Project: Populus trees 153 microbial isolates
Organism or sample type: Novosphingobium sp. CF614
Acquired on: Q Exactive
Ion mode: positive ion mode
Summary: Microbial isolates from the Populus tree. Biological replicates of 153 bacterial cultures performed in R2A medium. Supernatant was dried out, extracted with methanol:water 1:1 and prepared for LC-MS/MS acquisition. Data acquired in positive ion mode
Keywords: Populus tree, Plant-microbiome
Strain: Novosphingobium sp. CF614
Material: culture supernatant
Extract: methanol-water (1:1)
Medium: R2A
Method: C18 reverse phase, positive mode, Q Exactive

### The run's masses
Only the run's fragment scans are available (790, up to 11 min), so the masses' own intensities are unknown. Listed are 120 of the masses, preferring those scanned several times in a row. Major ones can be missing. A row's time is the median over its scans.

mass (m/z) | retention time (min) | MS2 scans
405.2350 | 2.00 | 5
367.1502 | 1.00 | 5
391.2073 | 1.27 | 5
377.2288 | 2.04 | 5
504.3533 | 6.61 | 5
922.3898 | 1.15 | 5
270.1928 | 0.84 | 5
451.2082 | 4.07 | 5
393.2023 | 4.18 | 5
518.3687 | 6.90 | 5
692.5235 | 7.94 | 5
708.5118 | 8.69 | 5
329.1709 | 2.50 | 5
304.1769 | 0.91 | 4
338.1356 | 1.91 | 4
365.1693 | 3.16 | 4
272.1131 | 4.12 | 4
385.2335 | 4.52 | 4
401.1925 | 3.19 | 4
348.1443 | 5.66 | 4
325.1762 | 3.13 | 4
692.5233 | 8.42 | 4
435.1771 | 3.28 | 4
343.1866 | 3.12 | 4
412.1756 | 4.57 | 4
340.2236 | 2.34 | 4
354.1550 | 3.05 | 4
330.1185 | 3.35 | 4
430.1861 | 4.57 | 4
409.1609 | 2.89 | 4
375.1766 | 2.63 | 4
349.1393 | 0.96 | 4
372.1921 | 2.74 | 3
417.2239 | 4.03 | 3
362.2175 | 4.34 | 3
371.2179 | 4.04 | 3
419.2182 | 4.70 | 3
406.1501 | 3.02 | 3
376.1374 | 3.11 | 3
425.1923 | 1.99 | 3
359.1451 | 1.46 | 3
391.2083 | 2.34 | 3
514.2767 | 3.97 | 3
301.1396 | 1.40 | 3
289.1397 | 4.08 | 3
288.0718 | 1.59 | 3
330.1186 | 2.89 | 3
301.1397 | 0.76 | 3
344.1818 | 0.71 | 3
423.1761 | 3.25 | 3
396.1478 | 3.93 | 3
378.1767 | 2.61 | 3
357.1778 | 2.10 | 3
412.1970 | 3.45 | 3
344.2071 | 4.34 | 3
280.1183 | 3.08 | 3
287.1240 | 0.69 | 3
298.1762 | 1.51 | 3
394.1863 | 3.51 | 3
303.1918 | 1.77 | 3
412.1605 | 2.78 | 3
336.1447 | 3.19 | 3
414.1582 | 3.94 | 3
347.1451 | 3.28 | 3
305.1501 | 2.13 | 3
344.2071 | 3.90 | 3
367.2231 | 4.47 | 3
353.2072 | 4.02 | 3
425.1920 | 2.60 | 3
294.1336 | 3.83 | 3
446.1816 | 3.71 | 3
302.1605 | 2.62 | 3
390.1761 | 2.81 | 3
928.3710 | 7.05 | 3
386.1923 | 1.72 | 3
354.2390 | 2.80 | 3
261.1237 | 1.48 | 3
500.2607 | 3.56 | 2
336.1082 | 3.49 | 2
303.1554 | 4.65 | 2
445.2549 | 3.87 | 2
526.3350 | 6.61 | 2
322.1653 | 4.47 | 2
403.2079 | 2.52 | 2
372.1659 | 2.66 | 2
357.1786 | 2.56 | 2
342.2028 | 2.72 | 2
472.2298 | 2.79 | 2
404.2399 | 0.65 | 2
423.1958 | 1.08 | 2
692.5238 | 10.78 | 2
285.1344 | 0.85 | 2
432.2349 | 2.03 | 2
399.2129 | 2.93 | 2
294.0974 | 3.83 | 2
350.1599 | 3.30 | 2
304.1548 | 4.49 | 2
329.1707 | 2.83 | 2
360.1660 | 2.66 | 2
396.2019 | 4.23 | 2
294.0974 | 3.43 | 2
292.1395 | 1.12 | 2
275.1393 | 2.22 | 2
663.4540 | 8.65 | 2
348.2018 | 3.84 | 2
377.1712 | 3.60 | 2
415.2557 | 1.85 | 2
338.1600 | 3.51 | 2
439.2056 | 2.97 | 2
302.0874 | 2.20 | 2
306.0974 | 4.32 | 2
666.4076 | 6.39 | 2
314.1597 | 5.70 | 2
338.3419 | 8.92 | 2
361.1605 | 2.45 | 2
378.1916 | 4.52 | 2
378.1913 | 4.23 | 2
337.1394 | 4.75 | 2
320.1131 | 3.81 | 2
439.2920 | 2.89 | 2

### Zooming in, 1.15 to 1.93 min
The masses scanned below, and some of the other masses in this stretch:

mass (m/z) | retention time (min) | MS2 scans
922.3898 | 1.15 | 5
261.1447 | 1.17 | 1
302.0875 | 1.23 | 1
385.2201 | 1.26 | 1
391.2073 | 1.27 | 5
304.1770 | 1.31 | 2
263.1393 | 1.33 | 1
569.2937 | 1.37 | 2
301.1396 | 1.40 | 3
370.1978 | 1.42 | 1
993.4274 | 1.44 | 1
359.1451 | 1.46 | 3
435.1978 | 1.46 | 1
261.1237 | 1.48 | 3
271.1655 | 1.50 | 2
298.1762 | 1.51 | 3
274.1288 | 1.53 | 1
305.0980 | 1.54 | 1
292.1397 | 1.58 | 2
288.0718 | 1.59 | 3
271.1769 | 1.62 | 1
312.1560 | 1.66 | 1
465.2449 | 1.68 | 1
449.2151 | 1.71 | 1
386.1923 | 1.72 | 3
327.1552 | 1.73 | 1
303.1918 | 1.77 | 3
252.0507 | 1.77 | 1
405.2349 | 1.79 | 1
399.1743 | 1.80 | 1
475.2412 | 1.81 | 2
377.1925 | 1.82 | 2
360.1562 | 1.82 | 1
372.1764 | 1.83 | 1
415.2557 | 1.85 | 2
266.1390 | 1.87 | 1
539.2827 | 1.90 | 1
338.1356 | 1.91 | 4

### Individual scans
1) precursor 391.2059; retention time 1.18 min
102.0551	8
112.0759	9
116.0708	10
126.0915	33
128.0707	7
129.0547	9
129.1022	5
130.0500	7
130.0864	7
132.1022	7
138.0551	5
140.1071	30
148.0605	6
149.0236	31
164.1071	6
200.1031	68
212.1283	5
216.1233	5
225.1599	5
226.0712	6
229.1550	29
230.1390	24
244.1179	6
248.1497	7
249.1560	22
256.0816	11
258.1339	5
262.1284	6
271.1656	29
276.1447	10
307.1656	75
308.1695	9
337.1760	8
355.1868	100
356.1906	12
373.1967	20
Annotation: Neutral losses: H2O to 373.1967. By mass alone: 164.1071 C10H14NO+, 148.0605 C5H10NO4+, 140.1071 C8H14NO+, 138.0551 C7H8NO2+, 132.1022 C6H14NO2+, 130.0864 C6H12NO2+, 130.0500 C5H8NO3+, 129.1022 C6H13N2O+, 129.0547 C6H9O3+, 128.0707 C6H10NO2+, 126.0915 C7H12NO+, 116.0708 C5H10NO2+, 112.0759 C6H10NO+, 102.0551 C4H8NO2+.

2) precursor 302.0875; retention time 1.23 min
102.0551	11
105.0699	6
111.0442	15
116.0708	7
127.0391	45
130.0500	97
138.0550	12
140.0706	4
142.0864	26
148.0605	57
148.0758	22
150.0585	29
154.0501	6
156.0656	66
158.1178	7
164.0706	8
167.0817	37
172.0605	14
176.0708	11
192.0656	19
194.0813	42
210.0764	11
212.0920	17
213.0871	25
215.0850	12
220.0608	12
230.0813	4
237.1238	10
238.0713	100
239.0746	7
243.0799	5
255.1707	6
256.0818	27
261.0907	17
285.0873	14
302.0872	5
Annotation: Likely formula C12H15NO8 ([M+H]+, ion C12H16NO8+). Likely class: Carboxylic acids and derivatives.
Peak formulas, by exact mass:
  102.0551 C4H8NO2+
  105.0699 C8H9+
  111.0442 C6H7O2+
  116.0708 C5H10NO2+
  127.0391 C6H7O3+
  130.0500 C5H8NO3+
  138.0550 C7H8NO2+
  140.0706 C7H10NO2+
  142.0864 C7H12NO2+
  148.0605 C5H10NO4+
  148.0758 C9H10NO+
  154.0501 C7H8NO3+
  156.0656 C7H10NO3+
  164.0706 C9H10NO2+
  172.0605 C7H10NO4+
  176.0708 C10H10NO2+
  192.0656 C10H10NO3+
  194.0813 C10H12NO3+
  210.0764 C10H12NO4+ loss of C2H4O4
  212.0920 C10H14NO4+ loss of C2H2O4
  220.0608 C11H10NO4+
  238.0713 C11H12NO5+ loss of CH2O2 + H2O
  256.0818 C11H14NO6+ loss of CH2O2
  302.0872 precursor

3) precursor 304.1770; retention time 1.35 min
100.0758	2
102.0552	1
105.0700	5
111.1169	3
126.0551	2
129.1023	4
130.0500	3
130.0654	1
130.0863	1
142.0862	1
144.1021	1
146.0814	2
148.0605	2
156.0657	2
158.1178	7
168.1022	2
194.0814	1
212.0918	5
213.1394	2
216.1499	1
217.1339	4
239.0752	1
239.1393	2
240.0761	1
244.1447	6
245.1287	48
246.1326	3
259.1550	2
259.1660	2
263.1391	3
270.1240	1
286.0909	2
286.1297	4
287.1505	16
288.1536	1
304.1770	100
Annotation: [M+H]+ of C15H21N5O2; a weak lead is N=C(N)NCCCC1NC(=O)C(Cc2ccccc2)NC1=O or something close to it.
Peak formulas, by exact mass:
  105.0700 C8H9+
  111.1169 C8H15+
  129.1023 C6H13N2O+
  158.1178 C8H16NO2+
  213.1394 C14H17N2+ loss of CH5N3O2
  217.1339 C13H17N2O+ loss of C2H5N3O
  244.1447 C14H18N3O+ loss of CH4N2O
  245.1287 C14H17N2O2+ loss of CH5N3
  287.1505 C15H19N4O2+ loss of NH3
  304.1770 precursor

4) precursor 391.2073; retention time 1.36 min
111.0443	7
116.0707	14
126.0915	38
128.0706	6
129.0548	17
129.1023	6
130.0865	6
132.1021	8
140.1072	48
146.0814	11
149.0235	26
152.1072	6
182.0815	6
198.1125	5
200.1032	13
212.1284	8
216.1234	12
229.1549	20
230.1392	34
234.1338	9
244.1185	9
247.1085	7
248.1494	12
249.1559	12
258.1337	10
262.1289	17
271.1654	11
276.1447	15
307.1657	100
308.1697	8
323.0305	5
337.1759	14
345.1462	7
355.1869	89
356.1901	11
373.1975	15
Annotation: Best ion formula, uncertain: C17H31N2O8+.
Peak formulas, by exact mass:
  111.0443 C6H7O2+
  116.0707 C5H10NO2+
  126.0915 C7H12NO+
  128.0706 C6H10NO2+
  129.0548 C6H9O3+
  129.1023 C6H13N2O+
  130.0865 C6H12NO2+
  132.1021 C6H14NO2+
  140.1072 C8H14NO+
  146.0814 C6H12NO3+
  149.0235 C8H5O3+
  152.1072 C9H14NO+
  182.0815 C9H12NO3+
  198.1125 C10H16NO3+
  212.1284 C11H18NO3+
  216.1234 C10H18NO4+
  229.1549 C11H21N2O3+
  230.1392 C11H20NO4+
  234.1338 C10H20NO5+
  244.1185 C11H18NO5+
  248.1494 C11H22NO5+
  258.1337 C12H20NO5+
  262.1289 C11H20NO6+
  271.1654 C13H23N2O4+
  276.1447 C12H22NO6+
  307.1657 C16H23N2O4+
  337.1759 C17H25N2O5+ loss of 3 H2O
  355.1869 C17H27N2O6+ loss of 2 H2O
  373.1975 C17H29N2O7+ loss of H2O

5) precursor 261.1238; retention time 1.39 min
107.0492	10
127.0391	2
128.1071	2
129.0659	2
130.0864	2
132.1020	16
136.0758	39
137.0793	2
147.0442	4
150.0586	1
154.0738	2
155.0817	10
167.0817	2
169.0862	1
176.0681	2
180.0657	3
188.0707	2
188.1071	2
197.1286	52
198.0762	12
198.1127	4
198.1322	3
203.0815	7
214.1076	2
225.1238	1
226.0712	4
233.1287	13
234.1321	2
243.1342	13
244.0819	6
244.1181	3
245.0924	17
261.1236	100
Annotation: The ion is C14H17N2O3+.

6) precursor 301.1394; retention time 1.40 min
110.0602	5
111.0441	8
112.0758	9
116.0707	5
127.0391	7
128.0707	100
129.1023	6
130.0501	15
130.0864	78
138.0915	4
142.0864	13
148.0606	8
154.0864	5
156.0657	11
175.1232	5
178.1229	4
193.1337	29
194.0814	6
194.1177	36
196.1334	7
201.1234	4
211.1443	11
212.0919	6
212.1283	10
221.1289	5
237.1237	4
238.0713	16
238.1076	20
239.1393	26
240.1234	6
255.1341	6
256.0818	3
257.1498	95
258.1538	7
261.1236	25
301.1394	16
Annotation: The ion is C13H21N2O6+.
Peak formulas, by exact mass:
  110.0602 C6H8NO+
  111.0441 C6H7O2+
  112.0758 C6H10NO+
  116.0707 C5H10NO2+
  127.0391 C6H7O3+
  128.0707 C6H10NO2+
  129.1023 C6H13N2O+
  130.0501 C5H8NO3+
  130.0864 C6H12NO2+
  142.0864 C7H12NO2+
  148.0606 C5H10NO4+
  154.0864 C8H12NO2+
  156.0657 C7H10NO3+
  175.1232 C11H15N2+
  178.1229 C11H16NO+
  193.1337 C11H17N2O+
  194.0814 C10H12NO3+
  194.1177 C11H16NO2+
  196.1334 C11H18NO2+
  211.1443 C11H19N2O2+ loss of C2H2O4
  212.0919 C10H14NO4+ loss of C3H7NO2
  212.1283 C11H18NO3+ loss of C2H3NO3
  221.1289 C12H17N2O2+ loss of CH4O4
  238.0713 C11H12NO5+
  238.1076 C12H16NO4+ loss of CH5NO2
  239.1393 C12H19N2O3+ loss of CH2O3
  240.1234 C12H18NO4+ loss of CH3NO2
  255.1341 C12H19N2O4+ loss of CH2O2
  257.1498 C12H21N2O4+ loss of CO2
  301.1394 precursor

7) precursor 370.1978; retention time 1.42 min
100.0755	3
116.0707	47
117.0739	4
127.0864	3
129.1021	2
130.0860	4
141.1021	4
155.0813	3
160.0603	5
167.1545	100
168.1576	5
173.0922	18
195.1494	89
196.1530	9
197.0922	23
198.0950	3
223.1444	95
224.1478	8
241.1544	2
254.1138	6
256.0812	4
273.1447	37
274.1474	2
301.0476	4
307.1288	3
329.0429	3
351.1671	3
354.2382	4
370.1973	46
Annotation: Best ion formula, uncertain: C17H28N3O6+.
Peak formulas, by exact mass:
  116.0707 C5H10NO2+
  160.0603 C6H10NO4+
  167.1545 C10H19N2+
  173.0922 C7H13N2O3+
  195.1494 C11H19N2O+
  197.0922 C9H13N2O3+
  223.1444 C12H19N2O2+
  254.1138 C11H16N3O4+
  273.1447 C12H21N2O5+ loss of C5H7NO
  370.1973 precursor

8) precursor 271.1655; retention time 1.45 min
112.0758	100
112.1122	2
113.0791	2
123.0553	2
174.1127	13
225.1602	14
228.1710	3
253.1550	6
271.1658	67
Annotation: Likely formula C13H22N2O4 ([M+H]+, ion C13H23N2O4+).
Peak formulas, by exact mass:
  112.0758 C6H10NO+
  174.1127 C8H16NO3+ loss of C5H7NO
  225.1602 C12H21N2O2+ loss of CH2O2
  253.1550 C13H21N2O3+ loss of H2O
  271.1658 precursor

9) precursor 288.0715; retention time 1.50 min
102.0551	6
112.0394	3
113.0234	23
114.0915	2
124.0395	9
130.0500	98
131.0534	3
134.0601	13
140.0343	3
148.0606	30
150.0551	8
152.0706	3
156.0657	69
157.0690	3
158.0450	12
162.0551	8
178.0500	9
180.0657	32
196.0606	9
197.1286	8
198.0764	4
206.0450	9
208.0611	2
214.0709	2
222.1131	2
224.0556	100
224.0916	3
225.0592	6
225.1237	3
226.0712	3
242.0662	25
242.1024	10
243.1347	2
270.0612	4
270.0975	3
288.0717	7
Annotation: The ion is C11H14NO8+.
Peak formulas, by exact mass:
  102.0551 C4H8NO2+
  113.0234 C5H5O3+
  124.0395 C6H6NO2+
  130.0500 C5H8NO3+
  134.0601 C8H8NO+
  148.0606 C5H10NO4+
  150.0551 C8H8NO2+
  156.0657 C7H10NO3+
  158.0450 C6H8NO4+
  162.0551 C9H8NO2+
  178.0500 C9H8NO3+
  180.0657 C9H10NO3+
  196.0606 C9H10NO4+ loss of C2H4O4
  198.0764 C9H12NO4+ loss of C2H2O4
  206.0450 C10H8NO4+
  224.0556 C10H10NO5+ loss of CH2O2 + H2O
  242.0662 C10H12NO6+ loss of CH2O2
  270.0612 C11H12NO7+ loss of H2O
  288.0717 precursor

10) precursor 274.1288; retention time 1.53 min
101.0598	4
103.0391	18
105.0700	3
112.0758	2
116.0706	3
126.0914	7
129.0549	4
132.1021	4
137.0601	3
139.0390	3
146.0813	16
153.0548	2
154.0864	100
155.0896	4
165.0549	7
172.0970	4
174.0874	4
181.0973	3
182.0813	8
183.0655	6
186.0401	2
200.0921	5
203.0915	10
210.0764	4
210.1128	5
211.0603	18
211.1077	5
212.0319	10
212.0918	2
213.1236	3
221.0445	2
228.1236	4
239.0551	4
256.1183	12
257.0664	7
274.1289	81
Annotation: Best ion formula, uncertain: C12H20NO6+.
Peak formulas, by exact mass:
  101.0598 C5H9O2+
  103.0391 C4H7O3+
  126.0914 C7H12NO+
  146.0813 C6H12NO3+
  154.0864 C8H12NO2+
  165.0549 C9H9O3+
  172.0970 C8H14NO3+
  182.0813 C9H12NO3+ loss of C3H8O3
  183.0655 C9H11O4+ loss of C3H9NO2
  200.0921 C9H14NO4+ loss of C3H6O2
  203.0915 C9H15O5+ loss of C3H5NO
  210.1128 C11H16NO3+ loss of CH2O2 + H2O
  211.0603 C10H11O5+
  256.1183 C12H18NO5+ loss of H2O
  274.1289 precursor

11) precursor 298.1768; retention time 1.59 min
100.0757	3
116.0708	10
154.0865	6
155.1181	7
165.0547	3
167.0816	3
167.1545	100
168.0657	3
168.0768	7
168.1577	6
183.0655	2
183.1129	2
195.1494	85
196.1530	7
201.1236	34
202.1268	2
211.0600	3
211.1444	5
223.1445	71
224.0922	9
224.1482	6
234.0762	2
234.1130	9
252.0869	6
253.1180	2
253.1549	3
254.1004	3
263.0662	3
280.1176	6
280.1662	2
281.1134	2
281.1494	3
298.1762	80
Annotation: Best ion formula, uncertain: C14H24N3O4+.
Peak formulas, by exact mass:
  116.0708 C5H10NO2+
  154.0865 C8H12NO2+
  155.1181 C8H15N2O+
  167.1545 C10H19N2+
  168.0768 C7H10N3O2+
  195.1494 C11H19N2O+
  201.1236 C9H17N2O3+ loss of C5H7NO
  211.1444 C11H19N2O2+ loss of C3H5NO2
  223.1445 C12H19N2O2+ loss of C2H5NO2
  224.0922 C11H14NO4+ loss of C3H10N2
  234.1130 C13H16NO3+
  298.1762 precursor

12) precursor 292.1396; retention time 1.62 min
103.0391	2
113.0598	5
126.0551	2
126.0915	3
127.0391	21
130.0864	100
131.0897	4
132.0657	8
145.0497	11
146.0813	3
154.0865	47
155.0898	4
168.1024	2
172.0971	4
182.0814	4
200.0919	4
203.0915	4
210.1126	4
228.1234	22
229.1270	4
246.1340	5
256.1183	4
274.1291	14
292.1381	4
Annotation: Likely formula C12H21NO7 ([M+H]+, ion C12H22NO7+).
Peak formulas, by exact mass:
  113.0598 C6H9O2+
  127.0391 C6H7O3+
  130.0864 C6H12NO2+
  132.0657 C5H10NO3+
  145.0497 C6H9O4+
  154.0865 C8H12NO2+
  200.0919 C9H14NO4+ loss of C3H8O3
  228.1234 C11H18NO4+ loss of CH2O2 + H2O
  246.1340 C11H20NO5+ loss of CH2O2
  274.1291 C12H20NO6+ loss of H2O
  292.1381 precursor

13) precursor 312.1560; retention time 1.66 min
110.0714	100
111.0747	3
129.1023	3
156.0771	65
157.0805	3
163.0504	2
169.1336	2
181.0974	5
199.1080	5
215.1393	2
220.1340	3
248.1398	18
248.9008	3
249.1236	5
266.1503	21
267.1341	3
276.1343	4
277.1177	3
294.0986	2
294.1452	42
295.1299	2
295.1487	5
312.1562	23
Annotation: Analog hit: 3-hydroxybutyroyl histidine | CC(O)CC(=O)NC(Cc1c[nH]cn1)C(=O)O | [M+H]+ | delta +70.0419 | +C4H6O. So [M+H]+ of C14H21N3O5. Treat the relationship as a lead only.
Peak formulas, by exact mass:
  110.0714 C5H8N3+
  156.0771 C6H10N3O2+
  181.0974 C9H13N2O2+
  248.1398 C13H18N3O2+ loss of CH2O2 + H2O
  266.1503 C13H20N3O3+ loss of CH2O2
  276.1343 C14H18N3O3+ loss of 2 H2O
  294.1452 C14H20N3O4+ loss of H2O
  312.1562 precursor

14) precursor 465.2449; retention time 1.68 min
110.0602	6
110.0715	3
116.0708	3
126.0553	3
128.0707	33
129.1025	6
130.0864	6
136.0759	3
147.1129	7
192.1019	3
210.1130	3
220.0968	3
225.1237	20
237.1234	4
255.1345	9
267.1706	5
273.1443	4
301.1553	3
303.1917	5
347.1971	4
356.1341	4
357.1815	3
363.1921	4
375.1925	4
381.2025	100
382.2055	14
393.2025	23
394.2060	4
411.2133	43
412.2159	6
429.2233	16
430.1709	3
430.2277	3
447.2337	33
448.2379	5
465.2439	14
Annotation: Formula C20H36N2O10 ([M+H]+), rings plus double bonds: 4. No structure assigned.
Peak formulas, by exact mass:
  110.0602 C6H8NO+
  128.0707 C6H10NO2+
  129.1025 C6H13N2O+
  130.0864 C6H12NO2+
  147.1129 C6H15N2O2+
  225.1237 C11H17N2O3+
  255.1345 C12H19N2O4+
  267.1706 C14H23N2O3+
  303.1917 C14H27N2O5+
  347.1971 C19H27N2O4+
  363.1921 C19H27N2O5+
  381.2025 C19H29N2O6+
  393.2025 C20H29N2O6+
  411.2133 C20H31N2O7+ loss of 3 H2O
  429.2233 C20H33N2O8+ loss of 2 H2O
  447.2337 C20H35N2O9+ loss of H2O
  465.2439 precursor

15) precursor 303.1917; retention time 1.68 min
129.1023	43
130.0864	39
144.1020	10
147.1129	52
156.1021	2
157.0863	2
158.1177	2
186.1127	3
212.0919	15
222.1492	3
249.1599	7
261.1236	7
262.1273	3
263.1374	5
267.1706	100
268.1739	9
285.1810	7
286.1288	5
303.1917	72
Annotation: Likely formula C14H26N2O5 ([M+H]+, ion C14H27N2O5+).
Peak formulas, by exact mass:
  129.1023 C6H13N2O+
  130.0864 C6H12NO2+
  144.1020 C7H14NO2+
  147.1129 C6H15N2O2+
  249.1599 C14H21N2O2+ loss of 3 H2O
  267.1706 C14H23N2O3+ loss of 2 H2O
  285.1810 C14H25N2O4+ loss of H2O
  303.1917 precursor

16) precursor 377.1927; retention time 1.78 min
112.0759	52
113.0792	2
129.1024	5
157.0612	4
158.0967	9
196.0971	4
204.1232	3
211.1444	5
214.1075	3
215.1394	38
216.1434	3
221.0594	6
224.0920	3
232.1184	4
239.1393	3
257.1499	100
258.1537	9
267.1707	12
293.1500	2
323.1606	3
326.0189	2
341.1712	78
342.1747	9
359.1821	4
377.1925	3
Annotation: Likely formula C16H28N2O8 ([M+H]+, ion C16H29N2O8+).
Peak formulas, by exact mass:
  112.0759 C6H10NO+
  129.1024 C6H13N2O+
  158.0967 C11H12N+
  211.1444 C11H19N2O2+
  215.1394 C10H19N2O3+
  232.1184 C10H18NO5+
  257.1499 C12H21N2O4+
  267.1707 C14H23N2O3+
  341.1712 C16H25N2O6+ loss of 2 H2O
  377.1925 precursor

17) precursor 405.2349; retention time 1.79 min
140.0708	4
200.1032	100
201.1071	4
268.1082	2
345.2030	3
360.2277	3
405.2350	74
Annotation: Best ion formula, uncertain: C17H33N4O7+. A better scan would help confirm this.
Peak formulas, by exact mass:
  140.0708 C7H10NO2+
  200.1032 C8H14N3O3+
  405.2350 precursor

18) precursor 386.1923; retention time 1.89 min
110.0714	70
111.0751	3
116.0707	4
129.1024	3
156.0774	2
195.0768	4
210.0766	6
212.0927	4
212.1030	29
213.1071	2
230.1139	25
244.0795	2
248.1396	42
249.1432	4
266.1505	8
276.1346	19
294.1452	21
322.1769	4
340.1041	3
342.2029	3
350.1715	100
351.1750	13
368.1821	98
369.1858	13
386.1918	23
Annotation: Likely formula C17H27N3O7 ([M+H]+, ion C17H28N3O7+).
Peak formulas, by exact mass:
  110.0714 C5H8N3+
  210.0766 C10H12NO4+
  212.0927 C10H14NO4+
  212.1030 C9H14N3O3+
  230.1139 C9H16N3O4+
  248.1396 C13H18N3O2+
  266.1505 C13H20N3O3+
  276.1346 C14H18N3O3+
  294.1452 C14H20N3O4+ loss of C3H8O3
  322.1769 C16H24N3O4+ loss of CH2O2 + H2O
  350.1715 C17H24N3O5+ loss of 2 H2O
  368.1821 C17H26N3O6+ loss of H2O
  386.1918 precursor

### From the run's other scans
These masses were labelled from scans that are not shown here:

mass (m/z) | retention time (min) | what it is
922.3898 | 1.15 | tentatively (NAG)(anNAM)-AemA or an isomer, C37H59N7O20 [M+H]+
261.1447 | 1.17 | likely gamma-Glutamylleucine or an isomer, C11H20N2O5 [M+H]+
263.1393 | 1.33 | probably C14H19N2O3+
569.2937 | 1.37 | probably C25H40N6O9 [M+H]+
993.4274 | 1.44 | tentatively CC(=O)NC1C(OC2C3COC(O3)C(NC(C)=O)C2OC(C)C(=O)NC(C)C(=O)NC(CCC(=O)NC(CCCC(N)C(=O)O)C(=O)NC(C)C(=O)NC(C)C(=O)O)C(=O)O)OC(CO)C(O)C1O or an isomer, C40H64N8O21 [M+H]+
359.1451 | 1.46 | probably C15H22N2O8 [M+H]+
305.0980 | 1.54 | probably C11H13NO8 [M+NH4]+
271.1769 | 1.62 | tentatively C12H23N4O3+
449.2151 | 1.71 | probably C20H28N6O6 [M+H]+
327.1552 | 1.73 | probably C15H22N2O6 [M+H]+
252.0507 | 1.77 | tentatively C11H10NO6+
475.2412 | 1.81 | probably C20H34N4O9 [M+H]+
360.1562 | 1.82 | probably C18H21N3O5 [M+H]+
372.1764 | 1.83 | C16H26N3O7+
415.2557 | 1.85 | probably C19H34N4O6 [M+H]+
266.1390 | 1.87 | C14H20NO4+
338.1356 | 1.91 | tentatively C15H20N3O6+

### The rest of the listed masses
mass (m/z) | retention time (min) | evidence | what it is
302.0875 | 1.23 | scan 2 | probably C12H15NO8 [M+H]+
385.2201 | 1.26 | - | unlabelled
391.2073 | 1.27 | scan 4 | tentatively C17H31N2O8+
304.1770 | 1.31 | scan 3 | tentatively N=C(N)NCCCC1NC(=O)C(Cc2ccccc2)NC1=O or an isomer, C15H21N5O2 [M+H]+
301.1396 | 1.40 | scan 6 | C13H21N2O6+
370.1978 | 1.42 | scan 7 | tentatively C17H28N3O6+
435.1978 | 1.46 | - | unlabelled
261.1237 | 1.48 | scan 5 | probably C14H17N2O3+
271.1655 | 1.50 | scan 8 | probably C13H22N2O4 [M+H]+
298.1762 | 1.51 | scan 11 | tentatively C14H24N3O4+
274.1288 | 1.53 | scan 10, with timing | probably [M+H-H2O]+ of the molecule that gives 292.1397 (C12H21NO7)
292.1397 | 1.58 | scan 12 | probably C12H21NO7 [M+H]+
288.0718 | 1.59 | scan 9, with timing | probably [M+H]+ of the molecule that gives 305.0980 (C11H13NO8)
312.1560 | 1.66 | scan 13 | probably C14H21N3O5 [M+H]+
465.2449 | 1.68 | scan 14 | probably C20H36N2O10 [M+H]+
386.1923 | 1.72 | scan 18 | probably C17H27N3O7 [M+H]+
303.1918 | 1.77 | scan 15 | probably C14H26N2O5 [M+H]+
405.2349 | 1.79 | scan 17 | tentatively C17H33N4O7+
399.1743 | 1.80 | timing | probably [M+Na]+ of the molecule that gives 377.1925 (C16H28N2O8)
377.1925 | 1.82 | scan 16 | probably C16H28N2O8 [M+H]+
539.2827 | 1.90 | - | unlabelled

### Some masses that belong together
- At 1.54 min, 2 masses probably come from one molecule, C11H13NO8: 305.0980 [M+NH4]+ and 288.0718 [M+H]+.
- At 1.58 min, 2 masses probably come from one molecule, C12H21NO7: 292.1397 [M+H]+ and 274.1288 [M+H-H2O]+.
- At 1.82 min, 2 masses probably come from one molecule, C16H28N2O8: 377.1925 [M+H]+ and 399.1743 [M+Na]+.